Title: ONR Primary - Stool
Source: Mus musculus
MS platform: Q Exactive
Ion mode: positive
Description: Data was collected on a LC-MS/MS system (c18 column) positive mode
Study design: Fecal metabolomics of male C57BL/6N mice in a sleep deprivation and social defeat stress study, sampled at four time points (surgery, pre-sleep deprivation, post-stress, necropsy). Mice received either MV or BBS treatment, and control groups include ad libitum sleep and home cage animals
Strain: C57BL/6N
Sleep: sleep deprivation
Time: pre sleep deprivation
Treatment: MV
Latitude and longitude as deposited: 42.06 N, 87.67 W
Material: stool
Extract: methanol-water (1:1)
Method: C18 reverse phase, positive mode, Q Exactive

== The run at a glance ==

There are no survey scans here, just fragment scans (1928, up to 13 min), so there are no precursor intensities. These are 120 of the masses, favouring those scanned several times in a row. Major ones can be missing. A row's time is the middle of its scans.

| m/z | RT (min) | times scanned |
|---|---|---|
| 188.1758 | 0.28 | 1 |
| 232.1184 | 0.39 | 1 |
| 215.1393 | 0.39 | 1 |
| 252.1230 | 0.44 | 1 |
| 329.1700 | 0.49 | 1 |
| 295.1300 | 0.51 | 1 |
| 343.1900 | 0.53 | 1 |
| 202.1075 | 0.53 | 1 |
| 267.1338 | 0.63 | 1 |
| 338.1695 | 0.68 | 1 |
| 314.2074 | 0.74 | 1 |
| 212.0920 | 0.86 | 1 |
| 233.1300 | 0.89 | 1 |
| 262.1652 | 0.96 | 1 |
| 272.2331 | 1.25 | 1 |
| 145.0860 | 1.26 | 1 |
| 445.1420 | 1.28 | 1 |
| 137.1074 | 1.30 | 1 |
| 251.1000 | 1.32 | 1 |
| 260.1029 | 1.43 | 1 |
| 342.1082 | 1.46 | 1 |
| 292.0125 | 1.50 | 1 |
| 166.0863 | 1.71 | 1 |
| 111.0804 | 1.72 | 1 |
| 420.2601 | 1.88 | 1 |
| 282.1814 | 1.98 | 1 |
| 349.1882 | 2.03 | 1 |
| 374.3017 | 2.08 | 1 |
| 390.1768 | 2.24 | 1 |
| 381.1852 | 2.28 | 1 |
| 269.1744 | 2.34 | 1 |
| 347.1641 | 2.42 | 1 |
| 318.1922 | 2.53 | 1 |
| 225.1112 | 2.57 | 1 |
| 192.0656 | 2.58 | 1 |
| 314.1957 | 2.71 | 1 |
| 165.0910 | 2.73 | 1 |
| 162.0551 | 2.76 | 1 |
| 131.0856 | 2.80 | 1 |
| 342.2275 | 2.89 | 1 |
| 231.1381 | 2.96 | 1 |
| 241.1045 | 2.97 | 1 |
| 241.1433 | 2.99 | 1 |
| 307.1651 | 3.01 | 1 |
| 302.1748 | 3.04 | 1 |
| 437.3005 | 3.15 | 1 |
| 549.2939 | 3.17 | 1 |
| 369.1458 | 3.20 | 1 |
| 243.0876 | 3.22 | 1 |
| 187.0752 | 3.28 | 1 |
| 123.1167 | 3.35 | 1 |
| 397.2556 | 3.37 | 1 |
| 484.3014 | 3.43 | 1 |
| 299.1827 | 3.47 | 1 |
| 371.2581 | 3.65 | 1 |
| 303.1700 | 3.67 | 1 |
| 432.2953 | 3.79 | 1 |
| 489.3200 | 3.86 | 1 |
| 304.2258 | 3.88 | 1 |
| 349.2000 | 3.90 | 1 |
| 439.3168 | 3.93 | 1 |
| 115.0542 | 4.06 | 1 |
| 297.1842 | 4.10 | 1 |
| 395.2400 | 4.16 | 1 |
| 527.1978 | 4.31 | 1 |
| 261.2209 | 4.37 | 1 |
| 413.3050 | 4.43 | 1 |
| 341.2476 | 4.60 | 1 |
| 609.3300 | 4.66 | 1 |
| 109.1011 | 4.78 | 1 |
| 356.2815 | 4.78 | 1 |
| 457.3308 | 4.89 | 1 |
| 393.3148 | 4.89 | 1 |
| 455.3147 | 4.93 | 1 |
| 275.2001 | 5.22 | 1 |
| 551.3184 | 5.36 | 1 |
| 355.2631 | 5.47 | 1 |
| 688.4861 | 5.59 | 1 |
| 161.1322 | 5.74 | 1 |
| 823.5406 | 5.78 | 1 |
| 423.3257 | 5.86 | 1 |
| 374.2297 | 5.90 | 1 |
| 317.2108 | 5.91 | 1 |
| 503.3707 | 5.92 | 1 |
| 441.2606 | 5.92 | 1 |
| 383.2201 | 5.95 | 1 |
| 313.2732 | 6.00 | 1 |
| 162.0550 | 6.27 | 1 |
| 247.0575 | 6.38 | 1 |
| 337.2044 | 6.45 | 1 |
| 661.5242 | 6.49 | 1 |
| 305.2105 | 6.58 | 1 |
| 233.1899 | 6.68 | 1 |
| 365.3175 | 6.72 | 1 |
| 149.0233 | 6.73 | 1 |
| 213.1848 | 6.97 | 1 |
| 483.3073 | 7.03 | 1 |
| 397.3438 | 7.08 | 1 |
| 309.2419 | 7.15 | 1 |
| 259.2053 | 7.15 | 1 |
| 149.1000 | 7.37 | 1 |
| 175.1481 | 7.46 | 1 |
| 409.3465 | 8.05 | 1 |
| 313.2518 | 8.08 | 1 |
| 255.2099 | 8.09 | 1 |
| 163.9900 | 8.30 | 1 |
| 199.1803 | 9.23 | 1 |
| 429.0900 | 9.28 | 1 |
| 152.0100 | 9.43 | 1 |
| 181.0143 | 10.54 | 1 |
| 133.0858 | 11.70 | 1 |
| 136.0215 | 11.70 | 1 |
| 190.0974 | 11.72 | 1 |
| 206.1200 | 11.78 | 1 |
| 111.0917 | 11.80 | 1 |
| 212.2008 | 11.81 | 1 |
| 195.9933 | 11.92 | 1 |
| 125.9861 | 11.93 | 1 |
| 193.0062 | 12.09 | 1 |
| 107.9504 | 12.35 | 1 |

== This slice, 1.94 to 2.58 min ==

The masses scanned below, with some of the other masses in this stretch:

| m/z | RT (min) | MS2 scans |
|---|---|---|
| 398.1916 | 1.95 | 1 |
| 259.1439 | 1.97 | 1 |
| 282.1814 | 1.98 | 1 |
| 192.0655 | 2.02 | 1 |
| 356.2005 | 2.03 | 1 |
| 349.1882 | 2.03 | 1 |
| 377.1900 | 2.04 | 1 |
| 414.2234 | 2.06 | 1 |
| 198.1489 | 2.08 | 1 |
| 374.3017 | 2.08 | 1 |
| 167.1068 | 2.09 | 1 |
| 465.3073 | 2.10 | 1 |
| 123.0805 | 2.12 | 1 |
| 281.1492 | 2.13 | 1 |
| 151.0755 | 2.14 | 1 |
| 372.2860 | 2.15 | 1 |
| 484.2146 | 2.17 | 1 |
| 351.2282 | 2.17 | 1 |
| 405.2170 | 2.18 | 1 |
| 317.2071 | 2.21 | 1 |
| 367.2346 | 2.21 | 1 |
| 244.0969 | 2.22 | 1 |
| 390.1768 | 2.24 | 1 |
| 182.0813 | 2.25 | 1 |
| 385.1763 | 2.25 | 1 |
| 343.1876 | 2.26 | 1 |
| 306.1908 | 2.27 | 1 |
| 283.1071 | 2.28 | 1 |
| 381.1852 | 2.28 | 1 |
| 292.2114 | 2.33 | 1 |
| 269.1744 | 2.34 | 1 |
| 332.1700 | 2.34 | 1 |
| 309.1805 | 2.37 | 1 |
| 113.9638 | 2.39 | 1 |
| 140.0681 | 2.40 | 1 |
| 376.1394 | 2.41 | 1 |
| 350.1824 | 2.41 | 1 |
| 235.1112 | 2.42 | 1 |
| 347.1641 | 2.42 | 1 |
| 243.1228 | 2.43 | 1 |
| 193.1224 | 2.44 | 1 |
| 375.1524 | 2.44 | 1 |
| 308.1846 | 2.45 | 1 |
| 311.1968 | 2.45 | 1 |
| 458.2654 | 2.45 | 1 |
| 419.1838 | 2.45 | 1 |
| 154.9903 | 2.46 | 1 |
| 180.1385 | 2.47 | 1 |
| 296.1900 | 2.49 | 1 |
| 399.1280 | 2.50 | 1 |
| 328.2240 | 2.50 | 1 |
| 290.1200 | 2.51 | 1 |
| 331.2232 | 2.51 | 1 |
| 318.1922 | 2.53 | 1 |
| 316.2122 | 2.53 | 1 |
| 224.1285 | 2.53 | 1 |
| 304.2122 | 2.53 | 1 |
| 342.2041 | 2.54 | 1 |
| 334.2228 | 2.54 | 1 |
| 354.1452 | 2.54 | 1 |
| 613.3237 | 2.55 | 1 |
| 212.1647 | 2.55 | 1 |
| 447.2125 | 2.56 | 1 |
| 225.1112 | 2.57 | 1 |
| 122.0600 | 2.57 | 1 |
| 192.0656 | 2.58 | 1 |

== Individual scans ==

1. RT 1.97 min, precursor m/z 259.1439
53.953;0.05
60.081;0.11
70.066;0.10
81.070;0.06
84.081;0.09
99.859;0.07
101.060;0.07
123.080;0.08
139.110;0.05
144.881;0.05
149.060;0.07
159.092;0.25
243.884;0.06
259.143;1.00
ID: Best ion formula, uncertain: C15H19N2O2+. (p = 0.54).
Assigned peaks:
- 60.081 C3H10N+
- 70.066 C4H8N+
- 81.070 C6H9+
- 84.081 C5H10N+
- 101.060 C5H9O2+
- 123.080 C8H11O+
- 149.060 C9H9O2+
- 159.092 C10H11N2+
- 259.143 C15H19N2O2+ (precursor)

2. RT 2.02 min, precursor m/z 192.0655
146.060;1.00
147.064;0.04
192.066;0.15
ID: Ion C10H10NO3+, likely [M+H]+ of C10H9NO3; structure open. (p = 0.77).
Assigned peaks:
- 146.060 C9H8NO+
- 192.066 C10H10NO3+ (precursor)

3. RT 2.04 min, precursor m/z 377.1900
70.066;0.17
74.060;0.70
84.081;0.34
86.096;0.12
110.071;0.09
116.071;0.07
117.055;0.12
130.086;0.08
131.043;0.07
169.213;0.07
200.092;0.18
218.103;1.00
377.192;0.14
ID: Best ion formula, uncertain: C16H29N2O8+. This scan alone may not settle the call. (p = 0.70).
Assigned peaks:
- 70.066 C4H8N+
- 74.060 C3H8NO+
- 84.081 C5H10N+
- 86.096 C5H12N+
- 116.071 C5H10NO2+
- 117.055 C5H9O3+
- 130.086 C6H12NO2+
- 200.092 C9H14NO4+
- 218.103 C9H16NO5+
- 377.192 C16H29N2O8+ (precursor)

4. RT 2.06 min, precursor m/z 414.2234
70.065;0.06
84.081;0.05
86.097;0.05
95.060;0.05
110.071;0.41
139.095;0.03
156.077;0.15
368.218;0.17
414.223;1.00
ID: Ion C19H32N3O7+, likely [M+H]+ of C19H31N3O7; structure open. (p = 0.83).
Assigned peaks:
- 70.065 C4H8N+
- 84.081 C5H10N+
- 86.097 C5H12N+
- 95.060 C5H7N2+
- 110.071 C5H8N3+
- 156.077 C6H10N3O2+
- 368.218 C18H30N3O5+
- 414.223 C19H32N3O7+ (precursor)

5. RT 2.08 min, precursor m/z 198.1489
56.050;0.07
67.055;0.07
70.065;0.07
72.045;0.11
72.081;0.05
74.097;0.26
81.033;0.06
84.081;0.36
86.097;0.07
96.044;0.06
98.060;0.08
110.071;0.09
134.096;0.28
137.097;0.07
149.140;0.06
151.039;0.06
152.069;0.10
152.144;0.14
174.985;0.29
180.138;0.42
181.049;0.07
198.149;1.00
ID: Best ion formula, uncertain: C11H20NO2+. (p = 0.70).
Assigned peaks:
- 56.050 C3H6N+
- 67.055 C5H7+
- 70.065 C4H8N+
- 72.045 C3H6NO+
- 72.081 C4H10N+
- 74.097 C4H12N+
- 81.033 C5H5O+
- 84.081 C5H10N+
- 86.097 C5H12N+
- 96.044 C5H6NO+
- 98.060 C5H8NO+
- 134.096 C9H12N+
- 137.097 C9H13O+
- 152.144 C10H18N+
- 180.138 C11H18NO+
- 198.149 C11H20NO2+ (precursor)

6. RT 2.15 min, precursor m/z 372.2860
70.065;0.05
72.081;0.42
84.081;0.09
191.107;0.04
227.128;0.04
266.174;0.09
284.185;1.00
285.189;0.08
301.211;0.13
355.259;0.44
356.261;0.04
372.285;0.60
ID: C19H38N3O4+ fits the precursor's mass; [M+H]+ of C19H37N3O4. Structure not assigned.
Assigned peaks:
- 70.065 C4H8N+
- 72.081 C4H10N+
- 84.081 C5H10N+
- 227.128 C12H19O4+
- 284.185 C15H26NO4+
- 301.211 C15H29N2O4+
- 355.259 C19H35N2O4+
- 372.285 C19H38N3O4+ (precursor)

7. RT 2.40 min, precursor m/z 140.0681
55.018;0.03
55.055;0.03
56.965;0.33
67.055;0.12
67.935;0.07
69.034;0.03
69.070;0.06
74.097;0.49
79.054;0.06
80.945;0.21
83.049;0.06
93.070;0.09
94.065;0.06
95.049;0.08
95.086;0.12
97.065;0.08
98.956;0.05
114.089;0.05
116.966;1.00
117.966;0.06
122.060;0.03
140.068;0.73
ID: Best ion formula, uncertain: C5H11NNaO2+. This spectrum alone may not be enough to confirm it. Much of the strong signal is not assigned to this ion.

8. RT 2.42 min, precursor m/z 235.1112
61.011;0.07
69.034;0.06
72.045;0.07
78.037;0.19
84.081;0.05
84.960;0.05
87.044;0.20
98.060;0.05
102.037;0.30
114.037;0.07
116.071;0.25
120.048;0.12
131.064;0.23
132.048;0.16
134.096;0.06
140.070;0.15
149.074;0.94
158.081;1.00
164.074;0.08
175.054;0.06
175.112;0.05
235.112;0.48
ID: Ion C9H19N2O3S+, likely [M+H]+ of C9H18N2O3S; structure open. (p = 0.94).
Chance of each structure for C9H18N2O3S [M+H]+:
- CC(O)CC(=O)NCCC(=O)NCCS (in silico) 0.13
- none of these 0.87
Assigned peaks:
- 61.011 C2H5S+
- 69.034 C4H5O+
- 72.045 C3H6NO+
- 78.037 C2H8NS+
- 84.081 C5H10N+
- 87.044 C4H7O2+
- 98.060 C5H8NO+
- 102.037 C4H8NS+
- 114.037 C5H8NS+
- 116.071 C5H10NO2+
- 120.048 C4H10NOS+
- 131.064 C5H11N2S+
- 132.048 C5H10NOS+
- 134.096 C9H12N+
- 140.070 C7H10NO2+
- 149.074 C5H13N2OS+
- 158.081 C7H12NO3+
- 164.074 C6H14NO2S+
- 175.054 C6H11N2O2S+
- 235.112 C9H19N2O3S+ (precursor)

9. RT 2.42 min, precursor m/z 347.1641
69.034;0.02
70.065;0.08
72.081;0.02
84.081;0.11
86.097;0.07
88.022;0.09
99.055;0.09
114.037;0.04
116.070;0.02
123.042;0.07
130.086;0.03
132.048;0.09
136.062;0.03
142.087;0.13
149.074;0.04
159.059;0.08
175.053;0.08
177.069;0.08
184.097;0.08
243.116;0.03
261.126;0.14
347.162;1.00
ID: Small ions: 142.087 C7H12NO2+, 136.062 C5H6N5+, 130.086 C6H12NO2+, 116.070 C5H10NO2+, 99.055 C4H7N2O+, 86.097 C5H12N+, 84.081 C5H10N+, 72.081 C4H10N+, 70.065 C4H8N+, 69.034 C4H5O+. Possible markers: 136.062 (protonated adenine), 86.097 (leucine or isoleucine immonium), 84.081 (lysine or pipecolate immonium). Tentative formulas, best first: C15H27N2O5S+, score 0.13.

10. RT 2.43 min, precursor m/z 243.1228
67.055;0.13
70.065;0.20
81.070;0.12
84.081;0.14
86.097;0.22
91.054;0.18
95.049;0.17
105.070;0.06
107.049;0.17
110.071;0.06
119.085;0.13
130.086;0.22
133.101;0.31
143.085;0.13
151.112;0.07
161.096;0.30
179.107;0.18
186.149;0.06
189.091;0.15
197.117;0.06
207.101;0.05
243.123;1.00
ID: Precursor loses CH2O2 to 197.117, 3 H2O to 189.091, CH2O2 + H2O to 179.107, C6H10O5 to 81.070. Small ions: 151.112 C10H15O+, 133.101 C10H13+, 119.085 C9H11+, 110.071 C5H8N3+, 107.049 C7H7O+, 105.070 C8H9+, 95.049 C6H7O+, 91.054 C7H7+, 86.097 C5H12N+, 84.081 C5H10N+, 81.070 C6H9+, 70.065 C4H8N+, 67.055 C5H7+. Possible markers: 110.071 (histidine immonium), 91.054 (benzyl or tropylium), 86.097 (leucine or isoleucine immonium).

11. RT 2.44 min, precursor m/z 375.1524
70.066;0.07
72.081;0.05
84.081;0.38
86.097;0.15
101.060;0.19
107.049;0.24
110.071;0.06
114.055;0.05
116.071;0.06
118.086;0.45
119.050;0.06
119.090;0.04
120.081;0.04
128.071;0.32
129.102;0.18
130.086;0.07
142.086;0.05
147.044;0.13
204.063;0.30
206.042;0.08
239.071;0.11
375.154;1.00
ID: Small ions: 142.086 C7H12NO2+, 130.086 C6H12NO2+, 129.102 C6H13N2O+, 128.071 C6H10NO2+, 120.081 C8H10N+, 118.086 C5H12NO2+, 116.071 C5H10NO2+, 114.055 C5H8NO2+, 110.071 C5H8N3+, 107.049 C7H7O+, 101.060 C5H9O2+, 86.097 C5H12N+, 84.081 C5H10N+, 72.081 C4H10N+, 70.066 C4H8N+. Possible markers: 86.097 (leucine or isoleucine immonium), 84.081 (lysine or pipecolate immonium), 70.066 (proline immonium). Tentative formulas, best first: C17H24N2NaO6+, score 0.15.

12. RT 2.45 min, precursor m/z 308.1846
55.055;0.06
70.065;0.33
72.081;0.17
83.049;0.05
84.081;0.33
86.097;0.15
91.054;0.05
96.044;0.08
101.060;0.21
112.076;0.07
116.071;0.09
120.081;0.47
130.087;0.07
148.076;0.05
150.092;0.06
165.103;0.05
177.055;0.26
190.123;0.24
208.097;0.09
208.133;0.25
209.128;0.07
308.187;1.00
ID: Best ion formula, uncertain: C17H26NO4+. (p = 0.64).
Assigned peaks:
- 55.055 C4H7+
- 70.065 C4H8N+
- 72.081 C4H10N+
- 83.049 C5H7O+
- 84.081 C5H10N+
- 86.097 C5H12N+
- 91.054 C7H7+
- 96.044 C5H6NO+
- 101.060 C5H9O2+
- 112.076 C6H10NO+
- 116.071 C5H10NO2+
- 120.081 C8H10N+
- 130.087 C6H12NO2+
- 148.076 C9H10NO+
- 150.092 C9H12NO+
- 177.055 C10H9O3+
- 190.123 C12H16NO+
- 208.097 C11H14NO3+
- 208.133 C12H18NO2+
- 308.187 C17H26NO4+ (precursor)

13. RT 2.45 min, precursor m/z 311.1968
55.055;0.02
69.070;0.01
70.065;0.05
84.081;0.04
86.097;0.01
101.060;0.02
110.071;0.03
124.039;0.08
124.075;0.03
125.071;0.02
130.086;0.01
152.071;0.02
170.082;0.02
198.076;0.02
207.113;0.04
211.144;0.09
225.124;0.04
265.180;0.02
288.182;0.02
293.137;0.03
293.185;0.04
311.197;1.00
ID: Best ion formula, uncertain: C16H27N2O4+. This scan alone may not settle the call. (p = 0.78).
Assigned peaks:
- 55.055 C4H7+
- 69.070 C5H9+
- 70.065 C4H8N+
- 84.081 C5H10N+
- 86.097 C5H12N+
- 101.060 C5H9O2+
- 124.039 C6H6NO2+
- 124.075 C7H10NO+
- 125.071 C6H9N2O+
- 130.086 C6H12NO2+
- 152.071 C8H10NO2+
- 170.082 C8H12NO3+
- 198.076 C9H12NO4+
- 207.113 C11H15N2O2+
- 211.144 C11H19N2O2+
- 225.124 C11H17N2O3+
- 293.185 C16H25N2O3+
- 311.197 C16H27N2O4+ (precursor)

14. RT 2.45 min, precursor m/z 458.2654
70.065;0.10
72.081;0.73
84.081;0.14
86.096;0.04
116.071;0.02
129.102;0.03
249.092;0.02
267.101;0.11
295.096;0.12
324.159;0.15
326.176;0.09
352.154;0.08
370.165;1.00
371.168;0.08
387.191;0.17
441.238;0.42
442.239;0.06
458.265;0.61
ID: Ion C25H36N3O5+, likely [M+H]+ of C25H35N3O5; structure open. This scan alone may not settle the call. (p = 0.75).
Assigned peaks:
- 70.065 C4H8N+
- 72.081 C4H10N+
- 84.081 C5H10N+
- 86.096 C5H12N+
- 267.101 C17H15O3+
- 324.159 C20H22NO3+
- 326.176 C20H24NO3+
- 370.165 C21H24NO5+
- 387.191 C21H27N2O5+
- 441.238 C25H33N2O5+
- 458.265 C25H36N3O5+ (precursor)

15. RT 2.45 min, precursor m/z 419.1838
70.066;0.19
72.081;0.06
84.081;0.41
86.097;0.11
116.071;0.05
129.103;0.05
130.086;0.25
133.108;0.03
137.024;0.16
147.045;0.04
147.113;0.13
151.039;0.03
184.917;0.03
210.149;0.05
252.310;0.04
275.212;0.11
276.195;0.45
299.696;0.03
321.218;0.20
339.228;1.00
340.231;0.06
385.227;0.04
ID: Precursor loses SO3 to 339.228. Small ions: 147.113 C6H15N2O2+, 130.086 C6H12NO2+, 116.071 C5H10NO2+, 86.097 C5H12N+, 84.081 C5H10N+, 72.081 C4H10N+, 70.066 C4H8N+. Possible markers: 84.081 (lysine or pipecolate immonium), 70.066 (proline immonium). Tentative formulas, best first: C18H31N2O7S+, score 0.40.

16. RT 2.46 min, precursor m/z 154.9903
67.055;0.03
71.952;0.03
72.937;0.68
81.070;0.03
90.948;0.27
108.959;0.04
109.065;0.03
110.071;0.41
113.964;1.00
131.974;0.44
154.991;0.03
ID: Reads as inorganic or metal-containing ion. (p = 0.80)

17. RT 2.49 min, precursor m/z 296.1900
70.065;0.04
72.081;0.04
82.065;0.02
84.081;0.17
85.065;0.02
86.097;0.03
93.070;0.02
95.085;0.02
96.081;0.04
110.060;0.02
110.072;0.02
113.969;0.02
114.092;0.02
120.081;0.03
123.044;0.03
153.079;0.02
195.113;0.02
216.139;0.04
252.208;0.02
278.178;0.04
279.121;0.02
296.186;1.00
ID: Small ions: 120.081 C8H10N+, 96.081 C6H10N+, 95.085 C7H11+, 93.070 C7H9+, 86.097 C5H12N+, 85.065 C5H9O+, 84.081 C5H10N+, 82.065 C5H8N+, 72.081 C4H10N+, 70.065 C4H8N+. Possible markers: 120.081 (phenylalanine immonium), 86.097 (leucine or isoleucine immonium), 84.081 (lysine or pipecolate immonium).

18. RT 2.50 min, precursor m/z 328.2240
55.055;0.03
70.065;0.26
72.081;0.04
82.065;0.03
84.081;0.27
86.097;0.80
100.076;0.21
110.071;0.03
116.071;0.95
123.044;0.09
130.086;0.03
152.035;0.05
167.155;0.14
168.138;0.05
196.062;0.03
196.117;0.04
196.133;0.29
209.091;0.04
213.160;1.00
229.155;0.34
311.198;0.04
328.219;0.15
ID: Ion C16H30N3O4+, likely [M+H]+ of C16H29N3O4; structure open. (p = 0.96).
Chance of each structure for C16H29N3O4 [M+H]+:
- Val-Leu-Pro, CC(C)CC(NC(=O)C(N)C(C)C)C(=O)N1CCCC1C(=O)O 0.15
- Val-Ile-Pro, CCC(C)C(NC(=O)C(N)C(C)C)C(=O)N1CCCC1C(=O)O 0.10
- Ile-Val-Pro, CCC(C)C(N)C(=O)NC(C(=O)N1CCCC1C(=O)O)C(C)C 0.05
- Leu-Val-Pro, CC(C)CC(N)C(=O)NC(C(=O)N1CCCC1C(=O)O)C(C)C 0.05
- none of these 0.65
Assigned peaks:
- 70.065 C4H8N+
- 72.081 C4H10N+
- 84.081 C5H10N+
- 86.097 C5H12N+
- 100.076 C5H10NO+
- 116.071 C5H10NO2+
- 123.044 C7H7O2+
- 152.035 C7H6NO3+
- 167.155 C10H19N2+
- 168.138 C10H18NO+
- 196.133 C11H18NO2+
- 213.160 C11H21N2O2+
- 229.155 C11H21N2O3+
- 328.219 C16H30N3O4+ (precursor)

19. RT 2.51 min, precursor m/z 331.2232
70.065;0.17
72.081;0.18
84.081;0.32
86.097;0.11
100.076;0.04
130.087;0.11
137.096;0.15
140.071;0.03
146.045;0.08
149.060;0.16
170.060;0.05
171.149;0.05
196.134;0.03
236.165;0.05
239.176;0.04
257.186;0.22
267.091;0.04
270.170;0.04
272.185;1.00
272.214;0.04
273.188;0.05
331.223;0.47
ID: Small ions: 137.096 C9H13O+, 130.087 C6H12NO2+, 86.097 C5H12N+, 84.081 C5H10N+, 72.081 C4H10N+, 70.065 C4H8N+. Possible markers: 84.081 (lysine or pipecolate immonium), 70.065 (proline immonium). Tentative formulas, best first: C16H31N2O5+, score 0.32.

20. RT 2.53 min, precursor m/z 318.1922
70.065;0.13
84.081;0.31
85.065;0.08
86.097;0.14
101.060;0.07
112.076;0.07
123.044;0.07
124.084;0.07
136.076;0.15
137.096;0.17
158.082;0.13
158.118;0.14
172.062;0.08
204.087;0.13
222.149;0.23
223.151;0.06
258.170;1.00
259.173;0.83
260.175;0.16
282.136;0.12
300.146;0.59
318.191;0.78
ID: Best ion formula, uncertain: C15H28NO6+. This spectrum alone may not be enough to confirm it. (p = 0.54).
Assigned peaks:
- 85.065 C5H9O+
- 101.060 C5H9O2+
- 123.044 C7H7O2+
- 137.096 C9H13O+
- 158.082 C7H12NO3+
- 158.118 C8H16NO2+
- 204.087 C8H14NO5+
- 222.149 C13H20NO2+
- 258.170 C13H24NO4+
- 318.191 C15H28NO6+ (precursor)

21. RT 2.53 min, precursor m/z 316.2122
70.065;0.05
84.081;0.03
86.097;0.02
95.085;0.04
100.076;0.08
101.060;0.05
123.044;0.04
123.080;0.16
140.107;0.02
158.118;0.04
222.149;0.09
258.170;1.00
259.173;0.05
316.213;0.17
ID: Best ion formula, uncertain: C16H30NO5+. (p = 0.66).
Assigned peaks:
- 70.065 C4H8N+
- 100.076 C5H10NO+
- 101.060 C5H9O2+
- 123.080 C8H11O+
- 222.149 C13H20NO2+
- 258.170 C13H24NO4+
- 316.213 C16H30NO5+ (precursor)

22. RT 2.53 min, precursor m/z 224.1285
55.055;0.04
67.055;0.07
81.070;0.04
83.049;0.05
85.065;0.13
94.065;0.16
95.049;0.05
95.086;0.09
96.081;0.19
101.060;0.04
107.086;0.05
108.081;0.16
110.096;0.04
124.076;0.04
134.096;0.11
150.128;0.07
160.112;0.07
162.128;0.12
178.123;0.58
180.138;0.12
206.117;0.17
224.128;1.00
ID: The ion is C12H18NO3+. (p = 0.99).
Assigned peaks:
- 55.055 C4H7+
- 67.055 C5H7+
- 81.070 C6H9+
- 83.049 C5H7O+
- 85.065 C5H9O+
- 94.065 C6H8N+
- 95.049 C6H7O+
- 95.086 C7H11+
- 96.081 C6H10N+
- 101.060 C5H9O2+
- 107.086 C8H11+
- 108.081 C7H10N+
- 110.096 C7H12N+
- 124.076 C7H10NO+
- 134.096 C9H12N+
- 150.128 C10H16N+
- 160.112 C11H14N+
- 162.128 C11H16N+
- 178.123 C11H16NO+
- 180.138 C11H18NO+
- 206.117 C12H16NO2+
- 224.128 C12H18NO3+ (precursor)

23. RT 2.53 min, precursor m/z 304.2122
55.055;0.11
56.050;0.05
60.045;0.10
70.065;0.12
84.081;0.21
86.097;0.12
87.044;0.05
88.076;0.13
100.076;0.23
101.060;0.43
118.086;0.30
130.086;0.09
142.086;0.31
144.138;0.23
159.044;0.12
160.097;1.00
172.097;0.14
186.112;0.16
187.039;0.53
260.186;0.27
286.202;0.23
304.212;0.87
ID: Best ion formula, uncertain: C15H30NO5+. This scan alone may not settle the call. (p = 0.67).
Assigned peaks:
- 55.055 C4H7+
- 56.050 C3H6N+
- 60.045 C2H6NO+
- 70.065 C4H8N+
- 84.081 C5H10N+
- 86.097 C5H12N+
- 87.044 C4H7O2+
- 88.076 C4H10NO+
- 100.076 C5H10NO+
- 101.060 C5H9O2+
- 118.086 C5H12NO2+
- 130.086 C6H12NO2+
- 142.086 C7H12NO2+
- 144.138 C8H18NO+
- 160.097 C7H14NO3+
- 172.097 C8H14NO3+
- 186.112 C9H16NO3+
- 260.186 C13H26NO4+
- 286.202 C15H28NO4+
- 304.212 C15H30NO5+ (precursor)

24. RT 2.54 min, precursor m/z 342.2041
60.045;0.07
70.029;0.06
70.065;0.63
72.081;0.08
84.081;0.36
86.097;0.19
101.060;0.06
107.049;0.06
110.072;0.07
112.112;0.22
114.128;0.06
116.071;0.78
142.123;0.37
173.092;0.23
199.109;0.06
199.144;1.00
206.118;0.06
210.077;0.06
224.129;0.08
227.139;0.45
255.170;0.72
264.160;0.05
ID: Small ions: 173.092 C7H13N2O3+, 142.123 C8H16NO+, 116.071 C5H10NO2+, 114.128 C7H16N+, 112.112 C7H14N+, 107.049 C7H7O+, 101.060 C5H9O2+, 86.097 C5H12N+, 84.081 C5H10N+, 72.081 C4H10N+, 70.065 C4H8N+, 70.029 C3H4NO+, 60.045 C2H6NO+. Possible markers: 86.097 (leucine or isoleucine immonium), 84.081 (lysine or pipecolate immonium), 70.065 (proline immonium).

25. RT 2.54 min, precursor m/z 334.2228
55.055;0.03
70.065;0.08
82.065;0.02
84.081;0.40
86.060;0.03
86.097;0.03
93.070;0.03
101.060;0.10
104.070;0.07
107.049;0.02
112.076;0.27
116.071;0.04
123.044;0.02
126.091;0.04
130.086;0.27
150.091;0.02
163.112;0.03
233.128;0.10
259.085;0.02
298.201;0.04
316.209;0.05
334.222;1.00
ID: Best ion formula, uncertain: C16H32NO6+. Another ion of the same compound would help confirm this. (p = 0.68).
Assigned peaks:
- 55.055 C4H7+
- 70.065 C4H8N+
- 82.065 C5H8N+
- 84.081 C5H10N+
- 86.060 C4H8NO+
- 86.097 C5H12N+
- 93.070 C7H9+
- 101.060 C5H9O2+
- 104.070 C4H10NO2+
- 107.049 C7H7O+
- 112.076 C6H10NO+
- 116.071 C5H10NO2+
- 123.044 C7H7O2+
- 126.091 C7H12NO+
- 130.086 C6H12NO2+
- 150.091 C9H12NO+
- 163.112 C11H15O+
- 298.201 C16H28NO4+
- 334.222 C16H32NO6+ (precursor)

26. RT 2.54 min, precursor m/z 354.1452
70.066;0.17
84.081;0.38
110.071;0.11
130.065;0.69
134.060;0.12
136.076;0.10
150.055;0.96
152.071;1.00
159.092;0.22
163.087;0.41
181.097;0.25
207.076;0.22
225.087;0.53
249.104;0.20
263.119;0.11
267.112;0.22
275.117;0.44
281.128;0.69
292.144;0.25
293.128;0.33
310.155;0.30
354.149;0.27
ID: Ion C19H20N3O4+, likely [M+H]+ of C19H19N3O4; structure open. (p = 0.87).
Chance of each structure for C19H19N3O4 [M+H]+:
- Cc1ncc(CO)c(C2NC(C(=O)O)Cc3c2[nH]c2ccccc32)c1O 0.46
- Cc1ncc(CO)c(C=NC(Cc2c[nH]c3ccccc23)C(=O)O)c1O 0.09
- O=C(O)C1=CC(=CC=NC(Cc2c[nH]c3ccccc23)C(=O)O)CCN1 0.03
- none of these 0.42
Assigned peaks:
- 70.066 C4H8N+
- 84.081 C5H10N+
- 110.071 C5H8N3+
- 130.065 C9H8N+
- 134.060 C8H8NO+
- 136.076 C8H10NO+
- 150.055 C8H8NO2+
- 152.071 C8H10NO2+
- 159.092 C10H11N2+
- 163.087 C9H11N2O+
- 181.097 C9H13N2O2+
- 207.076 C10H11N2O3+
- 225.087 C10H13N2O4+
- 263.119 C17H15N2O+
- 267.112 C16H15N2O2+
- 275.117 C18H15N2O+
- 281.128 C17H17N2O2+
- 292.144 C18H18N3O+
- 293.128 C18H17N2O2+
- 310.155 C18H20N3O2+
- 354.149 C19H20N3O4+ (precursor)

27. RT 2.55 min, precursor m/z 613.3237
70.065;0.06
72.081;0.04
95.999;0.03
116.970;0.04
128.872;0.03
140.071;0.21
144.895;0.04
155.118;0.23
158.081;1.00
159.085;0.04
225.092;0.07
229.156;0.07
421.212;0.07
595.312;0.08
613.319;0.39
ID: Small ions: 158.081 C7H12NO3+, 155.118 C8H15N2O+, 140.071 C7H10NO2+, 70.065 C4H8N+.

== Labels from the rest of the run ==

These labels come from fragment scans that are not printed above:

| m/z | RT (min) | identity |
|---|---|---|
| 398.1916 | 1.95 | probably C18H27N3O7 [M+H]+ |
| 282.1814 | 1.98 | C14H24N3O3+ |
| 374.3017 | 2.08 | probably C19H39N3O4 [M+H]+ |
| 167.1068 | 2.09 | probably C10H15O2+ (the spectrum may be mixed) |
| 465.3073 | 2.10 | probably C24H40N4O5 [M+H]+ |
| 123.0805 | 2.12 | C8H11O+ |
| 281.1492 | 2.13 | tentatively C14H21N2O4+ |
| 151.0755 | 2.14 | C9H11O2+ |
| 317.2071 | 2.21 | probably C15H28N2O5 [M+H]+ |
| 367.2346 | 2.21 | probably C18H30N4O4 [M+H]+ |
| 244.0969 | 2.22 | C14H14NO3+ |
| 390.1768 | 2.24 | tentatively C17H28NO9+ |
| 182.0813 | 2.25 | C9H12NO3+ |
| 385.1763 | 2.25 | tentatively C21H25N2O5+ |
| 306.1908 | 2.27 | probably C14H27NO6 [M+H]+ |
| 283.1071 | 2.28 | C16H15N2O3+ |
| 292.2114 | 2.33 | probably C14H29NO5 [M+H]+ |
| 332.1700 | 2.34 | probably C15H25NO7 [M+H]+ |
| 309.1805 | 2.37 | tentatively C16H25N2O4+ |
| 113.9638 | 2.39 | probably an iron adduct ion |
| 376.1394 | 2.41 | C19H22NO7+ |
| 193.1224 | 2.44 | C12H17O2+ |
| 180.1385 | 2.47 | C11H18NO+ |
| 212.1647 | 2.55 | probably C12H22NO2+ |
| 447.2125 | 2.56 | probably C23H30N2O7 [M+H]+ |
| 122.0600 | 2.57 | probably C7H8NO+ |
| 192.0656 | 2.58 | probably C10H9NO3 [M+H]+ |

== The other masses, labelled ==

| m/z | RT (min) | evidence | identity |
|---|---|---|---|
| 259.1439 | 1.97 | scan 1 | tentatively C15H19N2O2+ |
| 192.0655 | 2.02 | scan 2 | probably C10H9NO3 [M+H]+ |
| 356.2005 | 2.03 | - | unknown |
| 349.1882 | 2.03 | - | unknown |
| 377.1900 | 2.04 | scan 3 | tentatively C16H29N2O8+ |
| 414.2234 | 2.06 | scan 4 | probably C19H31N3O7 [M+H]+ |
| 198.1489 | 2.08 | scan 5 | tentatively C11H20NO2+ |
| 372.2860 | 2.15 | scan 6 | probably C19H37N3O4 [M+H]+ |
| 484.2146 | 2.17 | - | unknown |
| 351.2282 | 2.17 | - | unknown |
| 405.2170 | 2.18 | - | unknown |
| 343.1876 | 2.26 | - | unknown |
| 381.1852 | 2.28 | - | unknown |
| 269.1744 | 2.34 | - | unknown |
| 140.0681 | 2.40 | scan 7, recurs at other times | tentatively C5H11NNaO2+ (the spectrum may be mixed) (perhaps background, or a peak's tail) |
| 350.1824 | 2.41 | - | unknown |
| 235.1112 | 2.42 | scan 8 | probably C9H18N2O3S [M+H]+ |
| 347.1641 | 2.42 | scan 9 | unknown |
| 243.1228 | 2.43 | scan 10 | unknown |
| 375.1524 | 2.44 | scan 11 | unknown |
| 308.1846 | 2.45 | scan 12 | tentatively C17H26NO4+ |
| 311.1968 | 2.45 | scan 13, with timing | probably [M+H-NH3]+ of the molecule that gives 328.2240 (C16H29N3O4) |
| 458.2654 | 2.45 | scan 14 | probably C25H35N3O5 [M+H]+ |
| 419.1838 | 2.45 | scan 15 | unknown |
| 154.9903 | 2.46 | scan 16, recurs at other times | probably an inorganic or metal-containing ion (perhaps background, or a peak's tail) |
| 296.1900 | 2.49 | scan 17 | unknown |
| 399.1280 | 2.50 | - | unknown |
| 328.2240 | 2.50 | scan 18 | probably C16H29N3O4 [M+H]+ |
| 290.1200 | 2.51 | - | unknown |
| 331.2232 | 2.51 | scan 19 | unknown |
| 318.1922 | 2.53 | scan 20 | tentatively C15H28NO6+ |
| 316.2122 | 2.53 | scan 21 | tentatively C16H30NO5+ |
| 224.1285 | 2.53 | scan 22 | C12H18NO3+ |
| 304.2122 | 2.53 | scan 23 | tentatively C15H30NO5+ |
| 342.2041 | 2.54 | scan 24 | unknown |
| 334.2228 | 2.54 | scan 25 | tentatively C16H32NO6+ |
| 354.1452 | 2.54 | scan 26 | probably C19H19N3O4 [M+H]+ |
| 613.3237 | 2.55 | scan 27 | unknown |
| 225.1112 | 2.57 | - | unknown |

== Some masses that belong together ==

- At 2.50 min, 2 masses probably come from one molecule, C16H29N3O4: 328.2240 [M+H]+ and 311.1968 [M+H-NH3]+.